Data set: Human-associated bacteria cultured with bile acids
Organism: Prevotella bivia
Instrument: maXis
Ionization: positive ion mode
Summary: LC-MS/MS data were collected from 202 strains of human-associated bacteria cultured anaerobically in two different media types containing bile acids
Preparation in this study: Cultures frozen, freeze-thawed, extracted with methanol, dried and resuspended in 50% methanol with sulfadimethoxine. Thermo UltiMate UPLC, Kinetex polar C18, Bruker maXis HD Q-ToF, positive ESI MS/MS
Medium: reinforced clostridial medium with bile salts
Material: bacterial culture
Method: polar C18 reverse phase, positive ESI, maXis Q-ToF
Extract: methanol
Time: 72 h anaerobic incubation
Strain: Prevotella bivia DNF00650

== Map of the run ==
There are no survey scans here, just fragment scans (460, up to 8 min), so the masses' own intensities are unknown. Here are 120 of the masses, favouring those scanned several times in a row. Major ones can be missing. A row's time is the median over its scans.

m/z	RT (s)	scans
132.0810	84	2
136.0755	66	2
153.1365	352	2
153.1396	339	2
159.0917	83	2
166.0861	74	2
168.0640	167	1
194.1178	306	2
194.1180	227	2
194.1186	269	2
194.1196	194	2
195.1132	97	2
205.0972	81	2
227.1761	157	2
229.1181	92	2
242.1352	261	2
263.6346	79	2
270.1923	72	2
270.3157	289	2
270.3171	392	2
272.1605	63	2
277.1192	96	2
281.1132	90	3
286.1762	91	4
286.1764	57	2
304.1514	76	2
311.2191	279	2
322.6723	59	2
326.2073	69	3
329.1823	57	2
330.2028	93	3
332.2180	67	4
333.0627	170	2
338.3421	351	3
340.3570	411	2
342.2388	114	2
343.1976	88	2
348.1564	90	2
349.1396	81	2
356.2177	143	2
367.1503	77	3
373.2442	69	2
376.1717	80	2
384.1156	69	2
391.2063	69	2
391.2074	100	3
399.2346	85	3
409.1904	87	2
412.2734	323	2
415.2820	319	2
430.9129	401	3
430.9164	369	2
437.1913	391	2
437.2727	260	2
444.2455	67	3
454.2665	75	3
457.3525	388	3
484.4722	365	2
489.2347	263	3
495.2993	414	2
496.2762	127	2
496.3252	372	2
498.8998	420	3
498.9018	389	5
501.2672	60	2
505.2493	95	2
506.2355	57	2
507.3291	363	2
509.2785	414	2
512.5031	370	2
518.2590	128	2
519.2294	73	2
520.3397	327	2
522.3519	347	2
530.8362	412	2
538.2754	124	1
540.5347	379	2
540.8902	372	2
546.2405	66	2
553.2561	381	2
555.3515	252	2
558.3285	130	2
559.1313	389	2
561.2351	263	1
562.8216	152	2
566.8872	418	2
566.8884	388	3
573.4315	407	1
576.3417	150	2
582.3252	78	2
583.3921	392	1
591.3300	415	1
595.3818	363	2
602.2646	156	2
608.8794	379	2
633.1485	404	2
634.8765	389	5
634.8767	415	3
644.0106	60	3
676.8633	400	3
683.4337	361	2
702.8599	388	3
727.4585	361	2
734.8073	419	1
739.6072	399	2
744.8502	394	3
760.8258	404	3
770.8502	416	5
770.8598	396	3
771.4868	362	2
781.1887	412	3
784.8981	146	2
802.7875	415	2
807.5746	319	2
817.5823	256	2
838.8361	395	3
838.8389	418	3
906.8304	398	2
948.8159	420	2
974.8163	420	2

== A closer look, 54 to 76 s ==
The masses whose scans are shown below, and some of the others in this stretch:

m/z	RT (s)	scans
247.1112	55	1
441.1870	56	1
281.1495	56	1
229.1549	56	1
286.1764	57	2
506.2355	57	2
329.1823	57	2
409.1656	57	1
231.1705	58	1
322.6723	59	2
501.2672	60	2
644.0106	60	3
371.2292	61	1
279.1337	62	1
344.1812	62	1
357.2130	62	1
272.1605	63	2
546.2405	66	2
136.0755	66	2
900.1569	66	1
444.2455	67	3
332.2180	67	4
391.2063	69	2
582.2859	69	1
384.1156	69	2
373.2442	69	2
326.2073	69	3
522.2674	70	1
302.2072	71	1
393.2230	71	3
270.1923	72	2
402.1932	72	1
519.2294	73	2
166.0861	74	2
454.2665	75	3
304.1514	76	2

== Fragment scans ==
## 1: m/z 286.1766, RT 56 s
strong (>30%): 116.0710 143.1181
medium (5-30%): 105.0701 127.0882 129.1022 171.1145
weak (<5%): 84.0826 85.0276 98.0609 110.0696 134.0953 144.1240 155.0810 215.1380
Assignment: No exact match. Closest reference: Leucylproline, CC(C)CC(N)C(=O)N1CCCC1C(=O)O ([M+H]+ 229.1547), shifted by +57.0215 (+C2H3NO). So [M+H]+ of C13H23N3O4. The link is tentative.
Assigned peaks:
- 143.1181 = C7H15N2O+ (C6H9NO3 lost)
- 129.1022 = C6H13N2O+ (C7H11NO3 lost)
- 116.0710 = C5H10NO2+ (C8H14N2O2 lost)
- 105.0701 = C8H9+ (C5H15N3O4 lost)

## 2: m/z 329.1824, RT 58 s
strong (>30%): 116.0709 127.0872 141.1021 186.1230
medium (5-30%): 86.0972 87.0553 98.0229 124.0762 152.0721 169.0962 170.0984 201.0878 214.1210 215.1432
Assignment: [M+H]+ of C14H24N4O5; a weak lead is Asn-Val-Pro, CC(C)C(NC(=O)C(N)CC(N)=O)C(=O)N1CCCC1C(=O)O or something close to it. Likely class: Carboxylic acids and derivatives.
Possible structures for C14H24N4O5 [M+H]+ (probability):
- Asn-Val-Pro, CC(C)C(NC(=O)C(N)CC(N)=O)C(=O)N1CCCC1C(=O)O 41%
- none of these 59%
Assigned peaks:
- 201.0878 = C8H13N2O4+ (C6H12N2O lost)
- 186.1230 = C8H16N3O2+ (C6H9NO3 lost)
- 169.0962 = C8H13N2O2+ (C6H12N2O3 lost)
- 141.1021 = C7H13N2O+ (C7H12N2O4 lost)
- 127.0872 = C6H11N2O+
- 124.0762 = C7H10NO+
- 116.0709 = C5H10NO2+
- 98.0229 = C4H4NO2+
- 87.0553 = C3H7N2O+
- 86.0972 = C5H12N+

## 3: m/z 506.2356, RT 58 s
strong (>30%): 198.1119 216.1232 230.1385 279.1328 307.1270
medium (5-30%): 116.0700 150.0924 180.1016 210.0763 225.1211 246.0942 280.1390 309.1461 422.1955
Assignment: Likely formula C21H35N3O11 ([M+H]+, ion C21H36N3O11+).
Possible structures for C21H35N3O11 [M+H]+ (probability):
- CC(C)C(NCC(=O)C(O)C(O)C(O)CO)C(=O)NC(CCC(=O)O)C(=O)N1CCCC1C(=O)O (in silico) 13%
- none of these 87%
Assigned peaks:
- 309.1461 = C15H21N2O5+ (C6H15NO6 lost)
- 279.1328 = C14H19N2O4+
- 246.0942 = C5H16N3O8+
- 230.1385 = C11H20NO4+
- 216.1232 = C10H18NO4+
- 210.0763 = C10H12NO4+
- 198.1119 = C10H16NO3+
- 180.1016 = C10H14NO2+
- 116.0700 = C5H10NO2+

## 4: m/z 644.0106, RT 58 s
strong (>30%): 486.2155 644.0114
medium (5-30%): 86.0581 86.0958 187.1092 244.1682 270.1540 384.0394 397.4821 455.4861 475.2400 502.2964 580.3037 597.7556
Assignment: Fragments with one fitting formula: 86.0958 C5H12N+. No confident formula. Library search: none.

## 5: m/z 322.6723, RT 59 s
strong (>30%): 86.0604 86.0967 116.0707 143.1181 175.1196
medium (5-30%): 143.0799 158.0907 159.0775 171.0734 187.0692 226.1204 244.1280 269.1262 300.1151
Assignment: Fragments with one fitting formula: 116.0707 C5H10NO2+, 86.0967 C5H12N+, 86.0604 C4H8NO+. No confident formula. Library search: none.

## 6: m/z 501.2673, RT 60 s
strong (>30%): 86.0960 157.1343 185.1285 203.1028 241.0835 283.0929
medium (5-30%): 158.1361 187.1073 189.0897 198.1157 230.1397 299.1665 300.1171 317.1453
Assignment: Likely formula C21H36N6O8 ([M+H]+, ion C21H37N6O8+). Likely class: Polypeptides.
Possible structures for C21H36N6O8 [M+H]+ (probability):
- CC(C)CC(NC(=O)C(C)N)C(=O)NC(CC(N)=O)C(=O)N1CCCC1C(=O)NC(CO)C(=O)O (in silico) 10%
- none of these 90%
Assigned peaks:
- 317.1453 = C12H21N4O6+ (C9H16N2O2 lost)
- 300.1171 = C10H16N6O5+•
- 299.1665 = C8H23N6O6+
- 283.0929 = C12H15N2O6+
- 241.0835 = C11H9N6O+
- 198.1157 = C13H14N2+•
- 189.0897 = C10H11N3O+•
- 187.1073 = C8H15N2O3+
- 185.1285 = C9H17N2O2+
- 157.1343 = C8H17N2O+
- 86.0960 = C5H12N+

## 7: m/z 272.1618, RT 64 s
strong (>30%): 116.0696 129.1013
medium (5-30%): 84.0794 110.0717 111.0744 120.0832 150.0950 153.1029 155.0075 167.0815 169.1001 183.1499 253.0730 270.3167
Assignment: Best ion formula, uncertain: C12H22N3O4+. A better scan would help confirm this.
Possible structures for C12H21N3O4 [M+H]+ (probability):
- Gly-Pro-Val, CC(C)C(NC(=O)C1CCCN1C(=O)CN)C(=O)O 18%
- none of these 82%
Assigned peaks:
- 183.1499 = C10H19N2O+ (C2H3NO3 lost)
- 167.0815 = C8H11N2O2+ (C4H11NO2 lost)
- 153.1029 = C8H13N2O+ (C4H9NO3 lost)
- 129.1013 = C6H13N2O+ (C6H9NO3 lost)
- 116.0696 = C5H10NO2+ (C7H12N2O2 lost)
- 110.0717 = C5H8N3+ (C7H14O4 lost)

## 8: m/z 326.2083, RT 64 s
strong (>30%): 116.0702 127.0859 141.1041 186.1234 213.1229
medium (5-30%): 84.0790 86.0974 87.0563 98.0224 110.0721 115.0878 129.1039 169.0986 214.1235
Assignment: Likely formula C16H27N3O4 ([M+H]+, ion C16H28N3O4+). A better scan would help confirm this.
Possible structures for C16H27N3O4 [M+H]+ (probability):
- Ile-Pro-Pro, CCC(C)C(N)C(=O)N1CCCC1C(=O)N1CCCC1C(=O)O 29%
- Leu-Pro-Pro, CC(C)CC(N)C(=O)N1CCCC1C(=O)N1CCCC1C(=O)O 27%
- none of these 44%
Assigned peaks:
- 213.1229 = C10H17N2O3+ (C6H11NO lost)
- 186.1234 = C8H16N3O2+ (C8H12O2 lost)
- 127.0859 = C6H11N2O+ (C10H17NO3 lost)
- 116.0702 = C5H10NO2+
- 110.0721 = C5H8N3+
- 86.0974 = C5H12N+

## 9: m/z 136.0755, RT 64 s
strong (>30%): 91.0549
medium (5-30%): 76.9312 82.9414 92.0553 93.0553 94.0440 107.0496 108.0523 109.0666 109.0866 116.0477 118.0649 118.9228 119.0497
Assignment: Composition C8H10NO+; not identified further. A better scan would help confirm this.
Assigned peaks:
- 119.0497 = C8H7O+ (NH3 lost)
- 118.0649 = C8H8N+ (H2O lost)
- 107.0496 = C7H7O+ (CH3N lost)
- 91.0549 = C7H7+ (CH3NO lost)

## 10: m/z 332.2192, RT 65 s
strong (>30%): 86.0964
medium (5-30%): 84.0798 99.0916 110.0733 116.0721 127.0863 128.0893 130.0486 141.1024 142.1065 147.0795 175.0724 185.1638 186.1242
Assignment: Best ion formula, uncertain: C15H30N3O5+. A better scan would help confirm this.
Possible structures for C15H29N3O5 [M+H]+ (probability):
- Marimastat, CNC(=O)C(NC(=O)C(CC(C)C)C(O)C(=O)NO)C(C)(C)C 15%
- Ile-Ser-Ile, CCC(C)C(N)C(=O)NC(CO)C(=O)NC(C(=O)O)C(C)CC 4%
- Leu-Val-Thr, CC(C)CC(N)C(=O)NC(C(=O)NC(C(=O)O)C(C)O)C(C)C 3%
- none of these 78%
Assigned peaks:
- 186.1242 = C8H16N3O2+ (C7H14O3 lost)
- 185.1638 = C10H21N2O+ (C5H9NO4 lost)
- 141.1024 = C7H13N2O+ (C8H17NO4 lost)
- 127.0863 = C6H11N2O+
- 99.0916 = C5H11N2+
- 86.0964 = C5H12N+
- 84.0798 = C5H10N+

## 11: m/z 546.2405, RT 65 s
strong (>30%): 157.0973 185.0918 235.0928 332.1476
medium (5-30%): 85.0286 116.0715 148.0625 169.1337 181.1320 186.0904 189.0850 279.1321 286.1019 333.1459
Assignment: Best ion formula, uncertain: C22H36N5O11+.
Assigned peaks:
- 333.1459 = C17H21N2O5+
- 286.1019 = C11H16N3O6+
- 235.0928 = C8H15N2O6+
- 186.0904 = C12H12NO+
- 185.0918 = C8H13N2O3+
- 181.1320 = C8H15N5+•
- 169.1337 = C9H17N2O+
- 157.0973 = C7H13N2O2+
- 148.0625 = C6H6N5+
- 116.0715 = C5H10NO2+
- 85.0286 = C4H5O2+

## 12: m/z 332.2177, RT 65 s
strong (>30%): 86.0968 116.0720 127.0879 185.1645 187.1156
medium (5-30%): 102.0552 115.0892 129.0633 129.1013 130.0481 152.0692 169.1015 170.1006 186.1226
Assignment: Best ion formula, uncertain: C15H30N3O5+.
Possible structures for C15H29N3O5 [M+H]+ (probability):
- Marimastat, CNC(=O)C(NC(=O)C(CC(C)C)C(O)C(=O)NO)C(C)(C)C 21%
- Ile-Ser-Ile, CCC(C)C(N)C(=O)NC(CO)C(=O)NC(C(=O)O)C(C)CC 5%
- Leu-Val-Thr, CC(C)CC(N)C(=O)NC(C(=O)NC(C(=O)O)C(C)O)C(C)C 4%
- none of these 70%
Assigned peaks:
- 186.1226 = C8H16N3O2+ (C7H14O3 lost)
- 185.1645 = C10H21N2O+ (C5H9NO4 lost)
- 169.1015 = C13H13+
- 129.1013 = C6H13N2O+
- 102.0552 = C4H8NO2+
- 86.0968 = C5H12N+

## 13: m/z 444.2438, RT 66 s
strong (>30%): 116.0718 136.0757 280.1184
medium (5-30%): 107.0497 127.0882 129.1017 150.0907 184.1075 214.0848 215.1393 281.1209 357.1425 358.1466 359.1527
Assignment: Likely formula C19H33N5O7 ([M+H]+, ion C19H34N5O7+). A better scan would help confirm this.
Possible structures for C19H33N5O7 [M+H]+ (probability):
- CC(C)C(NC(=O)C1CCCN1C(=O)C(NC(=O)C(N)CCC(N)=O)C(C)O)C(=O)O (in silico) 10%
- none of these 90%
Assigned peaks:
- 358.1466 = C14H22N4O7+•
- 357.1425 = C14H21N4O7+ (C5H13N lost)
- 280.1184 = C14H18NO5+ (C5H16N4O2 lost)
- 215.1393 = C10H19N2O3+
- 184.1075 = C8H14N3O2+
- 150.0907 = C9H12NO+
- 136.0757 = C8H10NO+
- 129.1017 = C6H13N2O+
- 107.0497 = C7H7O+

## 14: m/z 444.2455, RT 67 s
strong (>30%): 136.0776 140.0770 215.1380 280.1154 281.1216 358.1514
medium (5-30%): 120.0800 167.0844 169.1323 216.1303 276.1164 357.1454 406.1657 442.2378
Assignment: Likely formula C19H33N5O7 ([M+H]+, ion C19H34N5O7+). A better scan would help confirm this.
Possible structures for C19H33N5O7 [M+H]+ (probability):
- CC(C)C(NC(=O)C1CCCN1C(=O)C(NC(=O)C(N)CCC(N)=O)C(C)O)C(=O)O (in silico) 12%
- none of these 88%
Assigned peaks:
- 280.1154 = C9H18N3O7+ (C10H16N2 lost)
- 215.1380 = C10H19N2O3+
- 120.0800 = C8H10N+

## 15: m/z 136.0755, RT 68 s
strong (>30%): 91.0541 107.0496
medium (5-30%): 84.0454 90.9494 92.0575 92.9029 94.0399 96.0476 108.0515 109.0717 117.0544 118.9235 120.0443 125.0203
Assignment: Composition C8H10NO+; not identified further. A better scan would help confirm this.
Assigned peaks:
- 120.0443 = C7H6NO+ (CH4 lost)
- 107.0496 = C7H7O+ (CH3N lost)
- 91.0541 = C7H7+ (CH3NO lost)

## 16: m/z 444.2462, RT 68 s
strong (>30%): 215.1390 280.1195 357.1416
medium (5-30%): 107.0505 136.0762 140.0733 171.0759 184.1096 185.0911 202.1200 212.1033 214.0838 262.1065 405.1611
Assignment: Likely formula C19H33N5O7 ([M+H]+, ion C19H34N5O7+).
Possible structures for C19H33N5O7 [M+H]+ (probability):
- CC(C)C(NC(=O)C1CCCN1C(=O)C(NC(=O)C(N)CCC(N)=O)C(C)O)C(=O)O (in silico) 13%
- none of these 87%
Assigned peaks:
- 357.1416 = C14H21N4O7+ (C5H13N lost)
- 280.1195 = C14H18NO5+ (C5H16N4O2 lost)
- 215.1390 = C10H19N2O3+
- 212.1033 = C9H14N3O3+
- 185.0911 = C8H13N2O3+
- 171.0759 = C7H11N2O3+
- 136.0762 = C8H10NO+

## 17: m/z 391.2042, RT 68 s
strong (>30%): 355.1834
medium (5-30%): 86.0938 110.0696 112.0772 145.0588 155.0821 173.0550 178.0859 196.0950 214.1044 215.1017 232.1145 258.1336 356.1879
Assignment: Mass differences fit 2 H2O to 355.1834. Fragments with one fitting formula: 173.0550 C6H9N2O4+. No confident formula. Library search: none.

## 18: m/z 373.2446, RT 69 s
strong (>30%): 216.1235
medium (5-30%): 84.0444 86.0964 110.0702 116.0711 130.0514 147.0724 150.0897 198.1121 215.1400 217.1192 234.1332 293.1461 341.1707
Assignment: Best ion formula, uncertain: C17H33N4O5+. This ion alone may not settle the call.
Assigned peaks:
- 234.1332 = C10H20NO5+ (C7H13N3 lost)
- 217.1192 = C9H17N2O4+ (C8H16N2O lost)
- 216.1235 = C10H18NO4+ (C7H15N3O lost)
- 215.1400 = C10H19N2O3+ (C7H14N2O2 lost)
- 198.1121 = C10H16NO3+ (C7H17N3O2 lost)
- 150.0897 = C7H10N4+•
- 116.0711 = C5H10NO2+
- 86.0964 = C5H12N+
- 84.0444 = C4H6NO+

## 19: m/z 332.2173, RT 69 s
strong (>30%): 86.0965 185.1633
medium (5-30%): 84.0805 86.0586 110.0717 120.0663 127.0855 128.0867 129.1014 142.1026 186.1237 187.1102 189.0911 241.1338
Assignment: Best ion formula, uncertain: C15H30N3O5+.
Possible structures for C15H29N3O5 [M+H]+ (probability):
- Leu-Val-Thr, CC(C)CC(N)C(=O)NC(C(=O)NC(C(=O)O)C(C)O)C(C)C 6%
- CC(C)CC(N)C(=O)NC(C(=O)NC(CCO)C(=O)O)C(C)C (in silico) 4%
- Ile-Val-Thr, CCC(C)C(N)C(=O)NC(C(=O)NC(C(=O)O)C(C)O)C(C)C 3%
- none of these 87%
Assigned peaks:
- 189.0911 = C12H13O2+
- 186.1237 = C8H16N3O2+ (C7H14O3 lost)
- 129.1014 = C6H13N2O+
- 120.0663 = C4H10NO3+
- 110.0717 = C5H8N3+
- 86.0965 = C5H12N+
- 84.0805 = C5H10N+

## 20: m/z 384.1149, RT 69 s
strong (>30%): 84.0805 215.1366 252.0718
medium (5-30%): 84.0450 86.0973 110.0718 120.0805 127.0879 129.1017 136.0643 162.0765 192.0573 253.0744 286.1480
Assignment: Likely S-N6-succinyladenosine, O=C(O)CC(Nc1ncnc2c1ncn2C1OC(CO)C(O)C1O)C(=O)O (C14H17N5O8, [M+H]+).
Possible structures for C14H17N5O8 [M+H]+ (probability):
- S-N6-succinyladenosine, O=C(O)CC(Nc1ncnc2c1ncn2C1OC(CO)C(O)C1O)C(=O)O 79%
- none of these 21%
Assigned peaks:
- 129.1017 = C6H13N2O+
- 120.0805 = C8H10N+
- 110.0718 = C5H8N3+
- 86.0973 = C5H12N+
- 84.0805 = C5H10N+
- 84.0450 = C4H6NO+

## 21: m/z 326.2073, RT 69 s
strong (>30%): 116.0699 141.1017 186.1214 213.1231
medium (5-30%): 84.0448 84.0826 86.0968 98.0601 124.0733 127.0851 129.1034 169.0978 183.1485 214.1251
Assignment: Best ion formula, uncertain: C16H28N3O4+.
Possible structures for C16H27N3O4 [M+H]+ (probability):
- Ile-Pro-Pro, CCC(C)C(N)C(=O)N1CCCC1C(=O)N1CCCC1C(=O)O 36%
- Leu-Pro-Pro, CC(C)CC(N)C(=O)N1CCCC1C(=O)N1CCCC1C(=O)O 14%
- none of these 50%
Assigned peaks:
- 213.1231 = C10H17N2O3+ (C6H11NO lost)
- 183.1485 = C10H19N2O+ (C6H9NO3 lost)
- 169.0978 = C8H13N2O2+ (C8H15NO2 lost)
- 141.1017 = C7H13N2O+ (C9H15NO3 lost)
- 116.0699 = C5H10NO2+
- 98.0601 = C5H8NO+
- 86.0968 = C5H12N+
- 84.0448 = C4H6NO+

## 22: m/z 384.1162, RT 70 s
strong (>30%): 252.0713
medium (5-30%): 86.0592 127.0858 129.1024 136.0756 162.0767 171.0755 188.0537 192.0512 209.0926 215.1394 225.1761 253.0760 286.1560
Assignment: [M+H]+ of C14H17N5O8; best candidate, uncertain: S-N6-succinyladenosine, O=C(O)CC(Nc1ncnc2c1ncn2C1OC(CO)C(O)C1O)C(=O)O.
Possible structures for C14H17N5O8 [M+H]+ (probability):
- S-N6-succinyladenosine, O=C(O)CC(Nc1ncnc2c1ncn2C1OC(CO)C(O)C1O)C(=O)O 55%
- none of these 45%
Assigned peaks:
- 209.0926 = C10H13N2O3+ (C4H5N3O5 lost)
- 188.0537 = C5H8N4O4+•
- 171.0755 = C7H11N2O3+
- 136.0756 = C8H10NO+
- 129.1024 = C6H13N2O+
- 127.0858 = C6H11N2O+
- 86.0592 = C4H8NO+

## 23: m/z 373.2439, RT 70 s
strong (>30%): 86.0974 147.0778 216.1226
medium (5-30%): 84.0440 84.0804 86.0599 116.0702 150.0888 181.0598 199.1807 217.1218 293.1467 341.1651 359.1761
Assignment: Best ion formula, uncertain: C17H33N4O5+. This ion alone may not settle the call.
Assigned peaks:
- 217.1218 = C14H17O2+
- 216.1226 = C10H18NO4+ (C7H15N3O lost)
- 199.1807 = C11H23N2O+ (C6H10N2O4 lost)
- 181.0598 = C8H9N2O3+
- 116.0702 = C5H10NO2+
- 86.0599 = C4H8NO+
- 84.0804 = C5H10N+
- 84.0440 = C4H6NO+

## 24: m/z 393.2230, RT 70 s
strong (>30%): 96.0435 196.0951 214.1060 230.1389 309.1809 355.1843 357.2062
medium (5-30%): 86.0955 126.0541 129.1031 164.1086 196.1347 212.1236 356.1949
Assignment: Likely formula C17H32N2O8 ([M+H]+, ion C17H33N2O8+).
Assigned peaks:
- 356.1949 = C17H28N2O6+•
- 309.1809 = C16H25N2O4+
- 230.1389 = C11H20NO4+ (C6H13NO4 lost)
- 214.1060 = C10H16NO4+ (C7H17NO4 lost)
- 129.1031 = C6H13N2O+
- 126.0541 = C6H8NO2+
- 96.0435 = C5H6NO+
- 86.0955 = C5H12N+

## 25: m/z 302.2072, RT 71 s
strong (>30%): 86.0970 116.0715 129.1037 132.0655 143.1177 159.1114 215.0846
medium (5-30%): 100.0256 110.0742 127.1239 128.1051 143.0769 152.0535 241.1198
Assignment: Best ion formula, uncertain: C14H28N3O4+.

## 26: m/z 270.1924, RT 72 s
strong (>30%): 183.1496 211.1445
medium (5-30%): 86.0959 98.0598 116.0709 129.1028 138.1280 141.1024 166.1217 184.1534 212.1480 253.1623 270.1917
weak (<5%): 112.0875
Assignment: Likely formula C12H23N5O2 ([M+H]+, ion C12H24N5O2+).
Possible structures for C12H23N5O2 [M+H]+ (probability):
- cyclo(L-Leu-Arg), CC(C)CC1NC(=O)C(CCCNC(=N)N)NC1=O 44%
- CCC(C)C1NC(=O)C(CCCNC(=N)N)NC1=O (in silico) 7%
- none of these 49%
Assigned peaks:
- 270.1917 = precursor
- 211.1445 = C11H19N2O2+ (CH5N3 lost)
- 183.1496 = C10H19N2O+ (C2H5N3O lost)
- 141.1024 = C7H13N2O+ (C5H11N3O lost)
- 138.1280 = C9H16N+ (C3H8N4O2 lost)
- 129.1028 = C6H13N2O+ (C6H11N3O lost)
- 116.0709 = C5H10NO2+ (C7H14N4 lost)
- 98.0598 = C5H8NO+ (C7H16N4O lost)
- 86.0959 = C5H12N+ (C7H12N4O2 lost)

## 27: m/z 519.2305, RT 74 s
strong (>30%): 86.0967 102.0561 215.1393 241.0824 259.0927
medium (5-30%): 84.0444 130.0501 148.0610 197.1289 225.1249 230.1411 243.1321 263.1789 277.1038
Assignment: Likely formula C21H34N4O11 ([M+H]+, ion C21H35N4O11+).
Possible structures for C21H34N4O11 [M+H]+ (probability):
- CC(C)CC(NC(=O)C(N)CCC(=O)O)C(=O)NC(CCC(=O)O)C(=O)NC(CCC(=O)O)C(=O)O (in silico) 15%
- none of these 85%
Assigned peaks:
- 277.1038 = C10H17N2O7+
- 259.0927 = C10H15N2O6+
- 241.0824 = C10H13N2O5+
- 230.1411 = C14H18N2O+•
- 225.1249 = C14H15N3+•
- 215.1393 = C10H19N2O3+
- 197.1289 = C10H17N2O2+
- 148.0610 = C5H10NO4+
- 130.0501 = C5H8NO3+
- 86.0967 = C5H12N+
- 84.0444 = C4H6NO+

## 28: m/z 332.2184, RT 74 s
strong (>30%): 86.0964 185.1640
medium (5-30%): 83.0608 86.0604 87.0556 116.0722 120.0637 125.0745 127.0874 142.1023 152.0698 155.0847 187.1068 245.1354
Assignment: Best ion formula, uncertain: C15H30N3O5+.
Assigned peaks:
- 187.1068 = C8H15N2O3+ (C7H15NO2 lost)
- 185.1640 = C10H21N2O+ (C5H9NO4 lost)
- 155.0847 = C12H11+
- 152.0698 = C8H10NO2+
- 127.0874 = C6H11N2O+
- 87.0556 = C3H7N2O+
- 86.0964 = C5H12N+
- 86.0604 = C4H8NO+
- 83.0608 = C4H7N2+

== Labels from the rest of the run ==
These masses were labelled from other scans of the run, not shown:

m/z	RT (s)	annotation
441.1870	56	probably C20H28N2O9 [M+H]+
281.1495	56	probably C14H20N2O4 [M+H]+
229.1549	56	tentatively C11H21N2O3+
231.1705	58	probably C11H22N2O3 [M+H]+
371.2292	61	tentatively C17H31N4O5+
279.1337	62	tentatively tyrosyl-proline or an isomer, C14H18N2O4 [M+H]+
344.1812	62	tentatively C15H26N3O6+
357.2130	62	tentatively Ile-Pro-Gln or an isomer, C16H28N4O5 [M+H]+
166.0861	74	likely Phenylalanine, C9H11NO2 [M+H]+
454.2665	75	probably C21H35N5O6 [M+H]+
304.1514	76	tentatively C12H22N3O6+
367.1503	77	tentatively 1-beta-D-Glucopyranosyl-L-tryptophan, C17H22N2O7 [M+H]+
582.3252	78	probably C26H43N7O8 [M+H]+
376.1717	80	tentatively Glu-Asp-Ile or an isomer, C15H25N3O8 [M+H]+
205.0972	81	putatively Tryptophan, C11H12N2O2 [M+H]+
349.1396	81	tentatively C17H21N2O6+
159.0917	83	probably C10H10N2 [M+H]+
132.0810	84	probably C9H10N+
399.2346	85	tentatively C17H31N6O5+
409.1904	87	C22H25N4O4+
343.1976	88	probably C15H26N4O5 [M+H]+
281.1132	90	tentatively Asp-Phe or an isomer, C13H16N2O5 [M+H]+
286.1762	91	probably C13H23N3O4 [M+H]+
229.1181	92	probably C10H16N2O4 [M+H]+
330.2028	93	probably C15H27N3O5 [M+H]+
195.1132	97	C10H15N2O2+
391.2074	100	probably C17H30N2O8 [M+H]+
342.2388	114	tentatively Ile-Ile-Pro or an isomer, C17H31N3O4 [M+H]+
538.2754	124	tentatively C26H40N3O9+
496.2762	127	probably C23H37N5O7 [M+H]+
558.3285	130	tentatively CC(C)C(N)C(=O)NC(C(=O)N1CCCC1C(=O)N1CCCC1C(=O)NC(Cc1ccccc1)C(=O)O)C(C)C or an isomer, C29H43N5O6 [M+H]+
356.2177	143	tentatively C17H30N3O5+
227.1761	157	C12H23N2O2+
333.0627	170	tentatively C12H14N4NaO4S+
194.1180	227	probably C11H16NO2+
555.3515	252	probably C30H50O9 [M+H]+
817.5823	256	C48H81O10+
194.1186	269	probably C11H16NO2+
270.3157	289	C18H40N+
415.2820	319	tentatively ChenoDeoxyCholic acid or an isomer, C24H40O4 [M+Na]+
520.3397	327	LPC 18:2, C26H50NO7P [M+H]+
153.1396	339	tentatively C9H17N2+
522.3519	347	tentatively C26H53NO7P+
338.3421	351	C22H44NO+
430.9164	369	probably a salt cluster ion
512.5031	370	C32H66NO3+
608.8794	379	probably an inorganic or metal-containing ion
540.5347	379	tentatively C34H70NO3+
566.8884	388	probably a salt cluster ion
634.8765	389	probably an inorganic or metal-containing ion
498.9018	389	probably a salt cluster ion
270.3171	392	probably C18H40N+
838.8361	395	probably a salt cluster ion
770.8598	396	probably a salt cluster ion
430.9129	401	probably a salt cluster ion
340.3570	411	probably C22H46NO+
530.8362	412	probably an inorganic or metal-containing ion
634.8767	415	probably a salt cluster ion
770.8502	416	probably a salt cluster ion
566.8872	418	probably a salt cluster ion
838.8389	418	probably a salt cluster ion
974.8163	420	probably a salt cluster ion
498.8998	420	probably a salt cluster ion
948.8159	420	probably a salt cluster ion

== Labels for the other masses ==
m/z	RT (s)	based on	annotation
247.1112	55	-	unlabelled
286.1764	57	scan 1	probably C13H23N3O4 [M+H]+
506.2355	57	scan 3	probably C21H35N3O11 [M+H]+
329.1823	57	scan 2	tentatively Asn-Val-Pro or an isomer, C14H24N4O5 [M+H]+
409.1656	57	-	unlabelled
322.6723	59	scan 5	unlabelled
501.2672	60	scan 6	probably C21H36N6O8 [M+H]+
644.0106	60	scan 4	unlabelled
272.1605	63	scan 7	tentatively C12H22N3O4+
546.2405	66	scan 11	tentatively C22H36N5O11+
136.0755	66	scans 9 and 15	probably C8H10NO+
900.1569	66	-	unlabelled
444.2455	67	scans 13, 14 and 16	probably C19H33N5O7 [M+H]+
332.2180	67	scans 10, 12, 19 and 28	tentatively C15H30N3O5+
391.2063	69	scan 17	unlabelled
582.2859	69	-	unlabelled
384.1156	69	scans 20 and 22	likely S-N6-succinyladenosine, C14H17N5O8 [M+H]+
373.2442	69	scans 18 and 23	tentatively C17H33N4O5+
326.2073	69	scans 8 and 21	probably C16H27N3O4 [M+H]+
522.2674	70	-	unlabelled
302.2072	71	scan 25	tentatively C14H28N3O4+
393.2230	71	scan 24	probably C17H32N2O8 [M+H]+
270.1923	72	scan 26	probably C12H23N5O2 [M+H]+
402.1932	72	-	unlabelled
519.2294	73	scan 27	probably C21H34N4O11 [M+H]+
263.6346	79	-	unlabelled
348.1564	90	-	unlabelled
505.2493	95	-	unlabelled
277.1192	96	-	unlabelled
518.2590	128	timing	probably [M+Na]+ of the molecule that gives 496.2762 (C23H37N5O7)
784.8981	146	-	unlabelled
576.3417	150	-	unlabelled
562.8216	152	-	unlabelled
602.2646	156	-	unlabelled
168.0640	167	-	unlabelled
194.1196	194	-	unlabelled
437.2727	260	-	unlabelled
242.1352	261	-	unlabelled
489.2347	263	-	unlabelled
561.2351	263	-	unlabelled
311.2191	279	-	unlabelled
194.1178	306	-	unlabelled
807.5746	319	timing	probably [2M+Na]+ of the molecule that gives 415.2820 (tentatively ChenoDeoxyCholic acid or an isomer)
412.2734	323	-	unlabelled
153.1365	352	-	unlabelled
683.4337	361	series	probably a PEG-type polymer or detergent, one of a series with steps of C2H4O
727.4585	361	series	probably a PEG-type polymer or detergent, one of a series with steps of C2H4O
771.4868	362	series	probably a PEG-type polymer or detergent, one of a series with steps of C2H4O
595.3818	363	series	probably a PEG-type polymer or detergent, one of a series with steps of C2H4O
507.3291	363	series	probably a PEG-type polymer or detergent, one of a series with steps of C2H4O
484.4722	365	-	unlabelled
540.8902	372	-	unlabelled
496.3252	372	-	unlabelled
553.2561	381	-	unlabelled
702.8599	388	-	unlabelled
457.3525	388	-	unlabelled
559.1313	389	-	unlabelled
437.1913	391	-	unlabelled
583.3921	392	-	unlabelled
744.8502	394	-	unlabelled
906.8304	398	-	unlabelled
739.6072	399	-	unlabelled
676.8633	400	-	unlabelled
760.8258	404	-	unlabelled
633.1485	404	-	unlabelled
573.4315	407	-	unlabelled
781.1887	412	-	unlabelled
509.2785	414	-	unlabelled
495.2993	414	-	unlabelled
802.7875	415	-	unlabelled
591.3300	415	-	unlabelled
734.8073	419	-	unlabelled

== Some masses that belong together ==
- At 127 s, 2 masses probably come from one molecule, C23H37N5O7: 496.2762 [M+H]+ and 518.2590 [M+Na]+.
- At 319 s, 2 masses probably come from one molecule, tentatively ChenoDeoxyCholic acid or an isomer (C24H40O4): 415.2820 [M+Na]+ and 807.5746 [2M+Na]+.